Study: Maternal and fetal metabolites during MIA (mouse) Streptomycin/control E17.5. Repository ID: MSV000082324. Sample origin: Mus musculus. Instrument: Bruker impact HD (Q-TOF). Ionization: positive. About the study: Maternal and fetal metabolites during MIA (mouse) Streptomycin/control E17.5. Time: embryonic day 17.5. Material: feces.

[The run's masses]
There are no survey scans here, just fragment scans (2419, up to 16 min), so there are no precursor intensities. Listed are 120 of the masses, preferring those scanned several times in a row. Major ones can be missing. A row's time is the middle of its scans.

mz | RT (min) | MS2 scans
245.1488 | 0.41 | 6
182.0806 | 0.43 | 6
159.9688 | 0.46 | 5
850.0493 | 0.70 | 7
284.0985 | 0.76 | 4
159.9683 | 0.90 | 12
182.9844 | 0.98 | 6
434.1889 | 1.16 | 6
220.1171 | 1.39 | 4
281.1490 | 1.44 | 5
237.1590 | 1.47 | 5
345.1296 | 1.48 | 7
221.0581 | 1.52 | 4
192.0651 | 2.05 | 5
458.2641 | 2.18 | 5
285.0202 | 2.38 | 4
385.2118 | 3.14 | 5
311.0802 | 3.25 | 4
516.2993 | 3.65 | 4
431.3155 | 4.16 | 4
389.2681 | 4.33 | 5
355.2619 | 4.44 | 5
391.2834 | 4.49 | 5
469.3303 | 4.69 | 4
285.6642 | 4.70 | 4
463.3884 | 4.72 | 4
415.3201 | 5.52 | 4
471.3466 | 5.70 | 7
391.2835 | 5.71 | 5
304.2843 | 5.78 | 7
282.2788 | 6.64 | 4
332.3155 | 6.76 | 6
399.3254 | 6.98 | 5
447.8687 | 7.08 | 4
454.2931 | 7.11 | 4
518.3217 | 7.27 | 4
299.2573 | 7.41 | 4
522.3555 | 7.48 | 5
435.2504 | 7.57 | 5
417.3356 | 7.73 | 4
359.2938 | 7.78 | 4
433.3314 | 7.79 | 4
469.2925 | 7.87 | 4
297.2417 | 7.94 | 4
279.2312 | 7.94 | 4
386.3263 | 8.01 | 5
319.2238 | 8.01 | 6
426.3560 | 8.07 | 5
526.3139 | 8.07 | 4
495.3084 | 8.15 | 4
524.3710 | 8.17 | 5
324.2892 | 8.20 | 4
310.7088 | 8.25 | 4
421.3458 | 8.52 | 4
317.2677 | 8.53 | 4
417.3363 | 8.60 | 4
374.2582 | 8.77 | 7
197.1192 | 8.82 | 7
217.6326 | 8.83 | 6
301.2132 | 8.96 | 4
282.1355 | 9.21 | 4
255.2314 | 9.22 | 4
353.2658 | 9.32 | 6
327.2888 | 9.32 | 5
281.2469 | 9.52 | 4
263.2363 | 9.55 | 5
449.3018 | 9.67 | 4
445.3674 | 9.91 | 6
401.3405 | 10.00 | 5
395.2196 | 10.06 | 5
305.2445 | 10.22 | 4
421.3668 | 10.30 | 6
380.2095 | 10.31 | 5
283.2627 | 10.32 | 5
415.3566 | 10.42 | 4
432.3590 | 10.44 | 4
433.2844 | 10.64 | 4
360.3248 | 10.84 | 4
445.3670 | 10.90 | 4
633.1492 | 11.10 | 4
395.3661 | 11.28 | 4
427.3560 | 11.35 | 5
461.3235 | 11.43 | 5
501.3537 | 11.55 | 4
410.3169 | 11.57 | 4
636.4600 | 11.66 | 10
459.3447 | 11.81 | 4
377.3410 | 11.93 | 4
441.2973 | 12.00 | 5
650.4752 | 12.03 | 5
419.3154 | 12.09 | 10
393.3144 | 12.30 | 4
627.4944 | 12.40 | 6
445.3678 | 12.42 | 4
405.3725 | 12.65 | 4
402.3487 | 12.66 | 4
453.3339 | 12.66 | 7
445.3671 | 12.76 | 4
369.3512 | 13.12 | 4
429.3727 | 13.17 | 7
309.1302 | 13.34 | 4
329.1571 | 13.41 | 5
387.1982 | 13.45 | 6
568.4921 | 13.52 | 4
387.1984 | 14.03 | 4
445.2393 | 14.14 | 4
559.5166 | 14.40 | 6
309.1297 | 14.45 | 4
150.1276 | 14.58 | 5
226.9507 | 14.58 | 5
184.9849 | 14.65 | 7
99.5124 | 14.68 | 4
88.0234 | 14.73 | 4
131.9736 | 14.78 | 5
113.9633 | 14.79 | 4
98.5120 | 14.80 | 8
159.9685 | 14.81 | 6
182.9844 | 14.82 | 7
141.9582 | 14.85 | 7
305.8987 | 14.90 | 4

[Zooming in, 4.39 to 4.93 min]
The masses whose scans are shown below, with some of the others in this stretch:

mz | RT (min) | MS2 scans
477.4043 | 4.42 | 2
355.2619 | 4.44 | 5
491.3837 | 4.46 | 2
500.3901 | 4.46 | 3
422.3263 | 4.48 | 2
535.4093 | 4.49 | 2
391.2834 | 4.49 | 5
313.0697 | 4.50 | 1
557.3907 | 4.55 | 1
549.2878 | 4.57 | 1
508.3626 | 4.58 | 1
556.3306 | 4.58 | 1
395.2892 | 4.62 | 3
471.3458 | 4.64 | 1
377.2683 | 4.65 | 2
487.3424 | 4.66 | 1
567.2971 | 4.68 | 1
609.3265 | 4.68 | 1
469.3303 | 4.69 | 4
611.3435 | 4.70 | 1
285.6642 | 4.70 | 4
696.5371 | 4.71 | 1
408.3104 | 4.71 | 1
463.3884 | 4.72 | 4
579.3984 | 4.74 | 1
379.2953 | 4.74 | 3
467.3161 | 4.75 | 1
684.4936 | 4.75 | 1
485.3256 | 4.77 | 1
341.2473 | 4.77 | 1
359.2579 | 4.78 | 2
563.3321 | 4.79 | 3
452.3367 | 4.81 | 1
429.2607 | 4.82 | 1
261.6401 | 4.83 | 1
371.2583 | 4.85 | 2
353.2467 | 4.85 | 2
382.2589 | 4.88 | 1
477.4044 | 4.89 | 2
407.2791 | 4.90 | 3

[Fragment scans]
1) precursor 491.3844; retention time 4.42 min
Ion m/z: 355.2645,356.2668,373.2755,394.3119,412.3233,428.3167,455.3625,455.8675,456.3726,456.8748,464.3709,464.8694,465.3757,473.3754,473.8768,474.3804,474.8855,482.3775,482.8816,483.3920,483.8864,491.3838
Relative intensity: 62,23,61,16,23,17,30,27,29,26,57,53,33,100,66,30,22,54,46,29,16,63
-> Mass differences fit 2 H2O to 455.3625.

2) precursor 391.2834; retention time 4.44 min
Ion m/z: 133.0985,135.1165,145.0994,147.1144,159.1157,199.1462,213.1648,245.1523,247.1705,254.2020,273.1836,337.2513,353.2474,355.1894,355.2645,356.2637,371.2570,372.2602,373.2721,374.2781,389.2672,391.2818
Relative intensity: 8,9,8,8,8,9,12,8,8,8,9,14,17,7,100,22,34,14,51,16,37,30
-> The ion is C24H39O4+.

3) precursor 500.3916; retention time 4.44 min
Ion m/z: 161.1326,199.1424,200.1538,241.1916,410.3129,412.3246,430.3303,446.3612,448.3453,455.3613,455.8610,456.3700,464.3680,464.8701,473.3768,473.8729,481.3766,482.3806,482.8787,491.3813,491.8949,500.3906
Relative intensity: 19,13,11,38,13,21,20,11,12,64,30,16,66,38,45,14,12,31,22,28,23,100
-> Mass differences fit H2O to 482.3806. By mass alone: 161.1326 C12H17+.

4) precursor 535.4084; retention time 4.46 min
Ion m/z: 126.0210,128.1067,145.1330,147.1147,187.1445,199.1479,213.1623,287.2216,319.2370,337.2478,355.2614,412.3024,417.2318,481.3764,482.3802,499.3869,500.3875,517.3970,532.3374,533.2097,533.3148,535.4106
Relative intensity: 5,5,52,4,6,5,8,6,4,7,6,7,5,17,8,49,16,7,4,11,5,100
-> Likely formula C31H54N2O5 ([M+H]+, ion C31H55N2O5+). Confidence 0.73.
Structure candidates for C31H54N2O5 [M+H]+, most likely first:
  CC(=O)NCCCCCNC(=O)CCC(C)C1CCC2C3C(O)C(O)C4CC(O)CCC4(C)C3CCC12C (in silico) (16%)
  not listed (84%)

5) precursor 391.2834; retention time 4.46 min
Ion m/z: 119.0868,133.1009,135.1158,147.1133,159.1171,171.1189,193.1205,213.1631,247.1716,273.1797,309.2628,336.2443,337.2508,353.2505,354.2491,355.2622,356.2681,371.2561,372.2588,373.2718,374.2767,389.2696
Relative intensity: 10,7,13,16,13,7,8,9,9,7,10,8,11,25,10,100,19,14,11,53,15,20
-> The ion is C24H39O4+. This scan alone may not settle the call. Confidence 0.98.
Structure candidates, most likely first:
  3beta-Hydroxy-11-oxo-5beta-cholan-24-oic Acid, CC(CCC(=O)O)C1CCC2C3CCC4CC(O)CCC4(C)C3C(=O)CC12C as [M+H]+ (5%)
  cholic acid, CC(CCC(=O)O)C1CCC2C3C(O)CC4CC(O)CCC4(C)C3CC(O)C12C as [M+H-H2O]+ (4%)
  3a,7k-chenodeoxy-cholic-acid, CC(CCC(=O)O)C1CCC2C3C(=O)CC4CC(O)CCC4(C)C3CCC12C as [M+H]+ (3%)
  not listed (88%)

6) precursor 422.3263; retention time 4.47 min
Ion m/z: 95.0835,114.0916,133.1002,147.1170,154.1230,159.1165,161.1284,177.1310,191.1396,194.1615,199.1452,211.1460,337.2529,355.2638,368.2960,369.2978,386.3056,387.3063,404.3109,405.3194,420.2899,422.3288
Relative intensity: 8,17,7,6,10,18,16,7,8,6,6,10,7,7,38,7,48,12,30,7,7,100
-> Mass differences fit 2 H2O to 386.3056. By mass alone: 161.1284 C7H17N2O2+, 159.1165 C12H15+, 147.1170 C11H15+, 133.1002 C10H13+, 114.0916 C6H12NO+.

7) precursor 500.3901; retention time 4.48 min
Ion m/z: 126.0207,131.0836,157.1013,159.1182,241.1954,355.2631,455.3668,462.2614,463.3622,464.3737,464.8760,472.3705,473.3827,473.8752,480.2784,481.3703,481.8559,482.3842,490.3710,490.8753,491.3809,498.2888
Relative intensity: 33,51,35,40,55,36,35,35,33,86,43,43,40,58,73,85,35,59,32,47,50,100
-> Mass differences fit CH3NO to 455.3668. By mass alone: 157.1013 C12H13+.

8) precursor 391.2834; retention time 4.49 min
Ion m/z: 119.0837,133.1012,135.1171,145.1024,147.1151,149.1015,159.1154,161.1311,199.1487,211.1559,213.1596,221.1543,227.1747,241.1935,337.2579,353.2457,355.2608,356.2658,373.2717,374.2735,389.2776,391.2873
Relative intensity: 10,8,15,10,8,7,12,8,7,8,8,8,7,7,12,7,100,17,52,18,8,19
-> The ion is C24H39O4+. This scan alone may not settle the call. Confidence 0.98.
Structure candidates, most likely first:
  3beta-Hydroxy-11-oxo-5beta-cholan-24-oic Acid, CC(CCC(=O)O)C1CCC2C3CCC4CC(O)CCC4(C)C3C(=O)CC12C as [M+H]+ (5%)
  cholic acid, CC(CCC(=O)O)C1CCC2C3C(O)CC4CC(O)CCC4(C)C3CC(O)C12C as [M+H-H2O]+ (4%)
  3a,7k-chenodeoxy-cholic-acid, CC(CCC(=O)O)C1CCC2C3C(=O)CC4CC(O)CCC4(C)C3CCC12C as [M+H]+ (3%)
  not listed (88%)

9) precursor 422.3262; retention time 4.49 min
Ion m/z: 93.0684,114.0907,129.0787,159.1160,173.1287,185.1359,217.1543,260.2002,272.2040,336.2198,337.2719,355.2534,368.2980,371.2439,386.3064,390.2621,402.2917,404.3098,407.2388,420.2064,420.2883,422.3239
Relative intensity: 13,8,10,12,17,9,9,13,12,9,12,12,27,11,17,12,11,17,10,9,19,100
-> Best ion formula, uncertain: C25H44NO4+.

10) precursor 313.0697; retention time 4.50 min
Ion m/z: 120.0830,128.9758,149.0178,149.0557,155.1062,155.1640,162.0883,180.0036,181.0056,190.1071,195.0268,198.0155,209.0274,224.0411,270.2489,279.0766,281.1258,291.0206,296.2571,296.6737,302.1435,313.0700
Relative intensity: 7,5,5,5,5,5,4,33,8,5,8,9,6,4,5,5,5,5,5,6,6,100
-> Best ion formula, uncertain: C17H13O6+. This scan alone may not settle the call.

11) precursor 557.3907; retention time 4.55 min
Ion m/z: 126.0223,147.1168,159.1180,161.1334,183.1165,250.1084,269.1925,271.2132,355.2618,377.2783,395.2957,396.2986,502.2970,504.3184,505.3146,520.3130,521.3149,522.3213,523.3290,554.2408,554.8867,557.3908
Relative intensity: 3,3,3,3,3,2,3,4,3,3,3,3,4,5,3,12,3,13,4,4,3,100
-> Appears at about the same time as scan 4, and together they fit one molecule, C31H54N2O5, as [M+H]+ there and [M+Na]+ here. So this ion is probably C31H54N2NaO5+.

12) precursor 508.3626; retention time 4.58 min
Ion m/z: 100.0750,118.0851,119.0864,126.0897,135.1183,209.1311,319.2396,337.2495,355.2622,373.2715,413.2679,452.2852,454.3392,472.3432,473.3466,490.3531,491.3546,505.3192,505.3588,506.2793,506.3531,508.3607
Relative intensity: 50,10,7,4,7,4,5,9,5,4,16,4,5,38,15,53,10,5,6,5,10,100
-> Assigned ions: 490.3531 C29H48NO5+, 413.2679 C26H37O4+, 373.2715 C24H37O3+, 209.1311 C16H17+, 118.0851 C5H12NO2+, 100.0750 C5H10NO+. Likely formula C29H49NO6 ([M+H]+, ion C29H50NO6+). Confidence 0.83.
Structure candidates for C29H49NO6 [M+H]+, most likely first:
  CC(CCC(=O)NCCCCC(=O)O)C1CCC2C3C(O)C(O)C4CC(O)CCC4(C)C3CCC12C (in silico) (11%)
  CC(C)OC(=O)CNC(=O)CCC(C)C1CCC2C3C(O)CC4CC(O)CCC4(C)C3CC(O)C12C (9%)
  not listed (80%)

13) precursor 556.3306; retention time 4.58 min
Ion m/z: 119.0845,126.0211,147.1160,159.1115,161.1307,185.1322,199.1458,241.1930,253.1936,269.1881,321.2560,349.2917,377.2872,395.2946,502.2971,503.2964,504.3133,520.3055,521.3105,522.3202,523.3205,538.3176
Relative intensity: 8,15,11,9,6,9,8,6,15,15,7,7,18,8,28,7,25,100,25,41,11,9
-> Fragments: 502.2971 C29H44NO4S+, 377.2872 C24H41OS+, 253.1936 C19H25+, 126.0211 C2H8NO3S+. The ion is C29H50NO7S+.

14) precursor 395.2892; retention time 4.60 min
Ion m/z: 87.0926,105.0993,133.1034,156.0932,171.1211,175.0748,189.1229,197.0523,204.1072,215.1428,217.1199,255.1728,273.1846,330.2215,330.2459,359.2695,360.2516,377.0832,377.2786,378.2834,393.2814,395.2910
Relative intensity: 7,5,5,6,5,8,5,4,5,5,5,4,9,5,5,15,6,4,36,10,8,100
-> Fragments: 377.2786 C22H37N2O3+, 359.2695 C22H35N2O2+. Best ion formula, uncertain: C22H39N2O4+.

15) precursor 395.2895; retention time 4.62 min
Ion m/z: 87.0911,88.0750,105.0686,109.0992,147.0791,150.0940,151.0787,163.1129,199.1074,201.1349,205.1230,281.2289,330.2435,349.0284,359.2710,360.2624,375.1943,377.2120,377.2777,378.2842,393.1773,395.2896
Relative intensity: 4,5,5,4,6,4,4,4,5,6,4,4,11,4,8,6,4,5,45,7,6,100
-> Likely formula C22H38N2O4 ([M+H]+, ion C22H39N2O4+). Confidence 0.75.

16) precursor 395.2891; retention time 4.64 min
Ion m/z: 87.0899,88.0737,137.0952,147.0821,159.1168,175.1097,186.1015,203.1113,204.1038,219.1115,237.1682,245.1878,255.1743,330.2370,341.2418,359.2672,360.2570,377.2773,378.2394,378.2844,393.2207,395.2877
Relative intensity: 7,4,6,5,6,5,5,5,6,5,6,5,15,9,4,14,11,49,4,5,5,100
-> Best ion formula, uncertain: C22H39N2O4+. This scan alone may not settle the call.

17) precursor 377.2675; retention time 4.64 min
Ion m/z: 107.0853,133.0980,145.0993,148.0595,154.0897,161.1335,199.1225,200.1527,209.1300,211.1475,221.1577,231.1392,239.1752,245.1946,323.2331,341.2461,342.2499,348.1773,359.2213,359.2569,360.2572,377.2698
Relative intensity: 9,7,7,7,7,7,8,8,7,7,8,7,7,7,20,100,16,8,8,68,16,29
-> Assigned product ions: 359.2569 C23H35O3+, 341.2461 C23H33O2+, 107.0853 C8H11+. Likely formula C23H36O4 ([M+H]+, ion C23H37O4+). Confidence 0.81.

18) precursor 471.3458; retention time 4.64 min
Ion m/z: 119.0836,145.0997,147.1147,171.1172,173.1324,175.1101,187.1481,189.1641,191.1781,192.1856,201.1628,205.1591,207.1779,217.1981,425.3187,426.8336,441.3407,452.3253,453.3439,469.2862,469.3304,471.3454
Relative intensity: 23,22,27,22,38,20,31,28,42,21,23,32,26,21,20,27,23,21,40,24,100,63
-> The ion is C30H47O4+.

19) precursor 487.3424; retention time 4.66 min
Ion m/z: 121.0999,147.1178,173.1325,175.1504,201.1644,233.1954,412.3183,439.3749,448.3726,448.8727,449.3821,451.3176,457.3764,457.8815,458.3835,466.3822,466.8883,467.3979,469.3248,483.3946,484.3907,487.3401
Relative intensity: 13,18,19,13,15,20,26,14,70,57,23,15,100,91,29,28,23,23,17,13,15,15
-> By mass alone: 173.1325 C13H17+.

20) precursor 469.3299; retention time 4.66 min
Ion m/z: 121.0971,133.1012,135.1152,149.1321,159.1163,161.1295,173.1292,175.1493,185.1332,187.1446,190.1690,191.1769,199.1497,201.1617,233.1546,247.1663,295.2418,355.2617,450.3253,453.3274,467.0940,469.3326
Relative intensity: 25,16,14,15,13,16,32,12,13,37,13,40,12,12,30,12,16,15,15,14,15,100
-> Fragment formulas: 355.2617 C24H35O2+, 295.2418 C22H31+, 149.1321 C11H17+, 133.1012 C10H13+. Best ion formula, uncertain: C30H45O4+. Much of the strong signal is not assigned to this ion.

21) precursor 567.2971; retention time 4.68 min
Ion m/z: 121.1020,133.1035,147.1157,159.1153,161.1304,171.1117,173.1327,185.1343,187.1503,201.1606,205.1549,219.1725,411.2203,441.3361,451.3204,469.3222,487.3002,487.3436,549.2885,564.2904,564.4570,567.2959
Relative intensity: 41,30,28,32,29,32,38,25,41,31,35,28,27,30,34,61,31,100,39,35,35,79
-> Best ion formula, uncertain: C30H47O8S+.

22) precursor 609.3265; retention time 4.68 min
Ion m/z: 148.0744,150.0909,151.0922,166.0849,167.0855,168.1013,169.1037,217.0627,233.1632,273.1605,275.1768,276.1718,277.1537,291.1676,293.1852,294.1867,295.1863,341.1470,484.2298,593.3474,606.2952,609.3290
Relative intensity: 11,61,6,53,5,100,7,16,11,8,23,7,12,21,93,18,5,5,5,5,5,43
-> Assigned product ions: 293.1852 C16H25N2O3+, 168.1013 C9H14NO2+, 150.0909 C9H12NO+. Likely formula C33H44N4O7 ([M+H]+, ion C33H45N4O7+). Confidence 0.84. Class: Tetrapyrroles and derivatives.
Structure candidates for C33H44N4O7 [M+H]+, most likely first:
  CCC1=C(C)C(Cc2[nH]c(Cc3[nH]c(CC4NC(=O)C(C)=C4CCO)c(C)c3CCC(=O)O)c(CCC(=O)O)c2C)NC1=O (10%)
  not listed (90%)

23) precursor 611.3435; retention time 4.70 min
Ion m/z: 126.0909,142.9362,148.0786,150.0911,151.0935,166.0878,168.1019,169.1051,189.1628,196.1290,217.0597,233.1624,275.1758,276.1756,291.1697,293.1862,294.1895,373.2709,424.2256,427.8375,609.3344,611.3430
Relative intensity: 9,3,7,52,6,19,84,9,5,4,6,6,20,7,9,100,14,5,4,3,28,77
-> Fragments: 293.1862 C16H25N2O3+, 291.1697 C16H23N2O3+, 217.0597 C11H9N2O3+, 168.1019 C9H14NO2+, 150.0911 C9H12NO+, 126.0909 C7H12NO+. Likely formula C33H46N4O7 ([M+H]+, ion C33H47N4O7+). Confidence 0.81.

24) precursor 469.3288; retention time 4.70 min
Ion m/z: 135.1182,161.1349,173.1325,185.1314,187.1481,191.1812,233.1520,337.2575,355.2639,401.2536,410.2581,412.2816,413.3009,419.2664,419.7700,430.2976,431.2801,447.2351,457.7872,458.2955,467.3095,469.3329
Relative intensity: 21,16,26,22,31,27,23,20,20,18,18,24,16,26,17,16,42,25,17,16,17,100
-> By mass alone: 173.1325 C13H17+.

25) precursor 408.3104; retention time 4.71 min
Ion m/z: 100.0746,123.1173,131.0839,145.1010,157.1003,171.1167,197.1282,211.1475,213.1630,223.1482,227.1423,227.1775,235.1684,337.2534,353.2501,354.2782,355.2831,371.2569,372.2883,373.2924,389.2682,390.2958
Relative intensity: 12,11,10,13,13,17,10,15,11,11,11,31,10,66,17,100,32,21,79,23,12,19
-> Fragments: 372.2883 C24H38NO2+, 354.2782 C24H36NO+, 171.1167 C13H15+. Likely formula C24H41NO4 ([M+H]+, ion C24H42NO4+). Confidence 0.90.
Structure candidates for C24H41NO4 [M+H]+, most likely first:
  CC(CCC(N)=O)C1CCC2C3C(O)CC4CC(O)CCC4(C)C3CC(O)C12C (49%)
  CC(CCC(=O)O)C1CCC2C3C(O)CC4CC(N)CCC4(C)C3CC(O)C12C (6%)
  CC(CCC(N)=O)C1CCC2C3C(O)C(O)C4CC(O)CCC4(C)C3CCC12C (in silico) (3%)
  not listed (42%)

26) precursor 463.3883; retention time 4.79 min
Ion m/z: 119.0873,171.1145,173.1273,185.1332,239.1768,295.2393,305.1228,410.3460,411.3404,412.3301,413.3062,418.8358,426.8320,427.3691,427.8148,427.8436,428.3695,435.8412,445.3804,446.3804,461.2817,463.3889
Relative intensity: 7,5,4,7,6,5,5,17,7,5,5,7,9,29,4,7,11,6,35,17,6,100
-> Best ion formula, uncertain: C28H51N2O3+.

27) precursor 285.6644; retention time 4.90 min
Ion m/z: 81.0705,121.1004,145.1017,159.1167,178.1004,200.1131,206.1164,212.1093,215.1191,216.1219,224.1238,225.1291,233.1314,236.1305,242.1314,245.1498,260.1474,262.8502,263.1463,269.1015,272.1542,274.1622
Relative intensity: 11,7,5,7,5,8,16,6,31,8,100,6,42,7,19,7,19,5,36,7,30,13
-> No confident match or formula.

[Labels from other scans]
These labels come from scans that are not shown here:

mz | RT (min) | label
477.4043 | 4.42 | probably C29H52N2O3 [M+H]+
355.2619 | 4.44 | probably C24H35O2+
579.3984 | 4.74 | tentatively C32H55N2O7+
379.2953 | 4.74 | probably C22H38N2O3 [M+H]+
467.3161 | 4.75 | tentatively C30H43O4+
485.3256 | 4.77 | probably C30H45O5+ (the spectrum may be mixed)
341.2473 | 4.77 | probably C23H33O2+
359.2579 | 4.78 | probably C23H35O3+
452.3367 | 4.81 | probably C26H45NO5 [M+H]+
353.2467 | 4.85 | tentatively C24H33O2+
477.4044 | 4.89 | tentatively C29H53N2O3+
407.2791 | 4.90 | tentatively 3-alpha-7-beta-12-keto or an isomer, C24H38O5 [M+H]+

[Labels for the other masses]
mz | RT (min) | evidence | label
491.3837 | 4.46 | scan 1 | unknown
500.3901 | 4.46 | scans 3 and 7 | unknown
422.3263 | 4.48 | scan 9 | tentatively C25H44NO4+
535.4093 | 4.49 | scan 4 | probably C31H54N2O5 [M+H]+
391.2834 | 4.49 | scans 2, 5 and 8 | probably C24H39O4+
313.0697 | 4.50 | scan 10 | tentatively C17H13O6+
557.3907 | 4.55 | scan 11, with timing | probably [M+Na]+ of the molecule that gives 535.4093 (C31H54N2O5)
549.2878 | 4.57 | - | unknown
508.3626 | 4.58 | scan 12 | probably C29H49NO6 [M+H]+
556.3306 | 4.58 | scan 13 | probably C29H50NO7S+
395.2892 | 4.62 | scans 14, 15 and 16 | probably C22H38N2O4 [M+H]+
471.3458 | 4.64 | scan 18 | probably C30H47O4+
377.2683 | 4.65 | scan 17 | probably C23H36O4 [M+H]+
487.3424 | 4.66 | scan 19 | unknown
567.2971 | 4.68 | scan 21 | tentatively C30H47O8S+
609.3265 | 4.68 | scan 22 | probably C33H44N4O7 [M+H]+
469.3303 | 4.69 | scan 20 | tentatively C30H45O4+ (the spectrum may be mixed)
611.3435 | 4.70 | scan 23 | probably C33H46N4O7 [M+H]+
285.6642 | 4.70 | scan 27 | unknown
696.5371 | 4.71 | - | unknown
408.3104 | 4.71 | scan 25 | probably C24H41NO4 [M+H]+
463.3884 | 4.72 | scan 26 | tentatively C28H51N2O3+
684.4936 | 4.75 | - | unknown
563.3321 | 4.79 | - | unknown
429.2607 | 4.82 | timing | probably [M+Na]+ of the molecule that gives 407.2791 (tentatively 3-alpha-7-beta-12-keto or an isomer)
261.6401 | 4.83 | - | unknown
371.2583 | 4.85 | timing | probably [M+H-2H2O]+ of the molecule that gives 407.2791 (tentatively 3-alpha-7-beta-12-keto or an isomer)
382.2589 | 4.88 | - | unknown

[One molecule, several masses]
- At 4.49 min, 2 masses probably come from one molecule, C31H54N2O5: 535.4093 [M+H]+ and 557.3907 [M+Na]+.
- At 4.90 min, 3 masses probably come from one molecule, tentatively 3-alpha-7-beta-12-keto or an isomer (C24H38O5): 407.2791 [M+H]+, 429.2607 [M+Na]+ and 371.2583 [M+H-2H2O]+.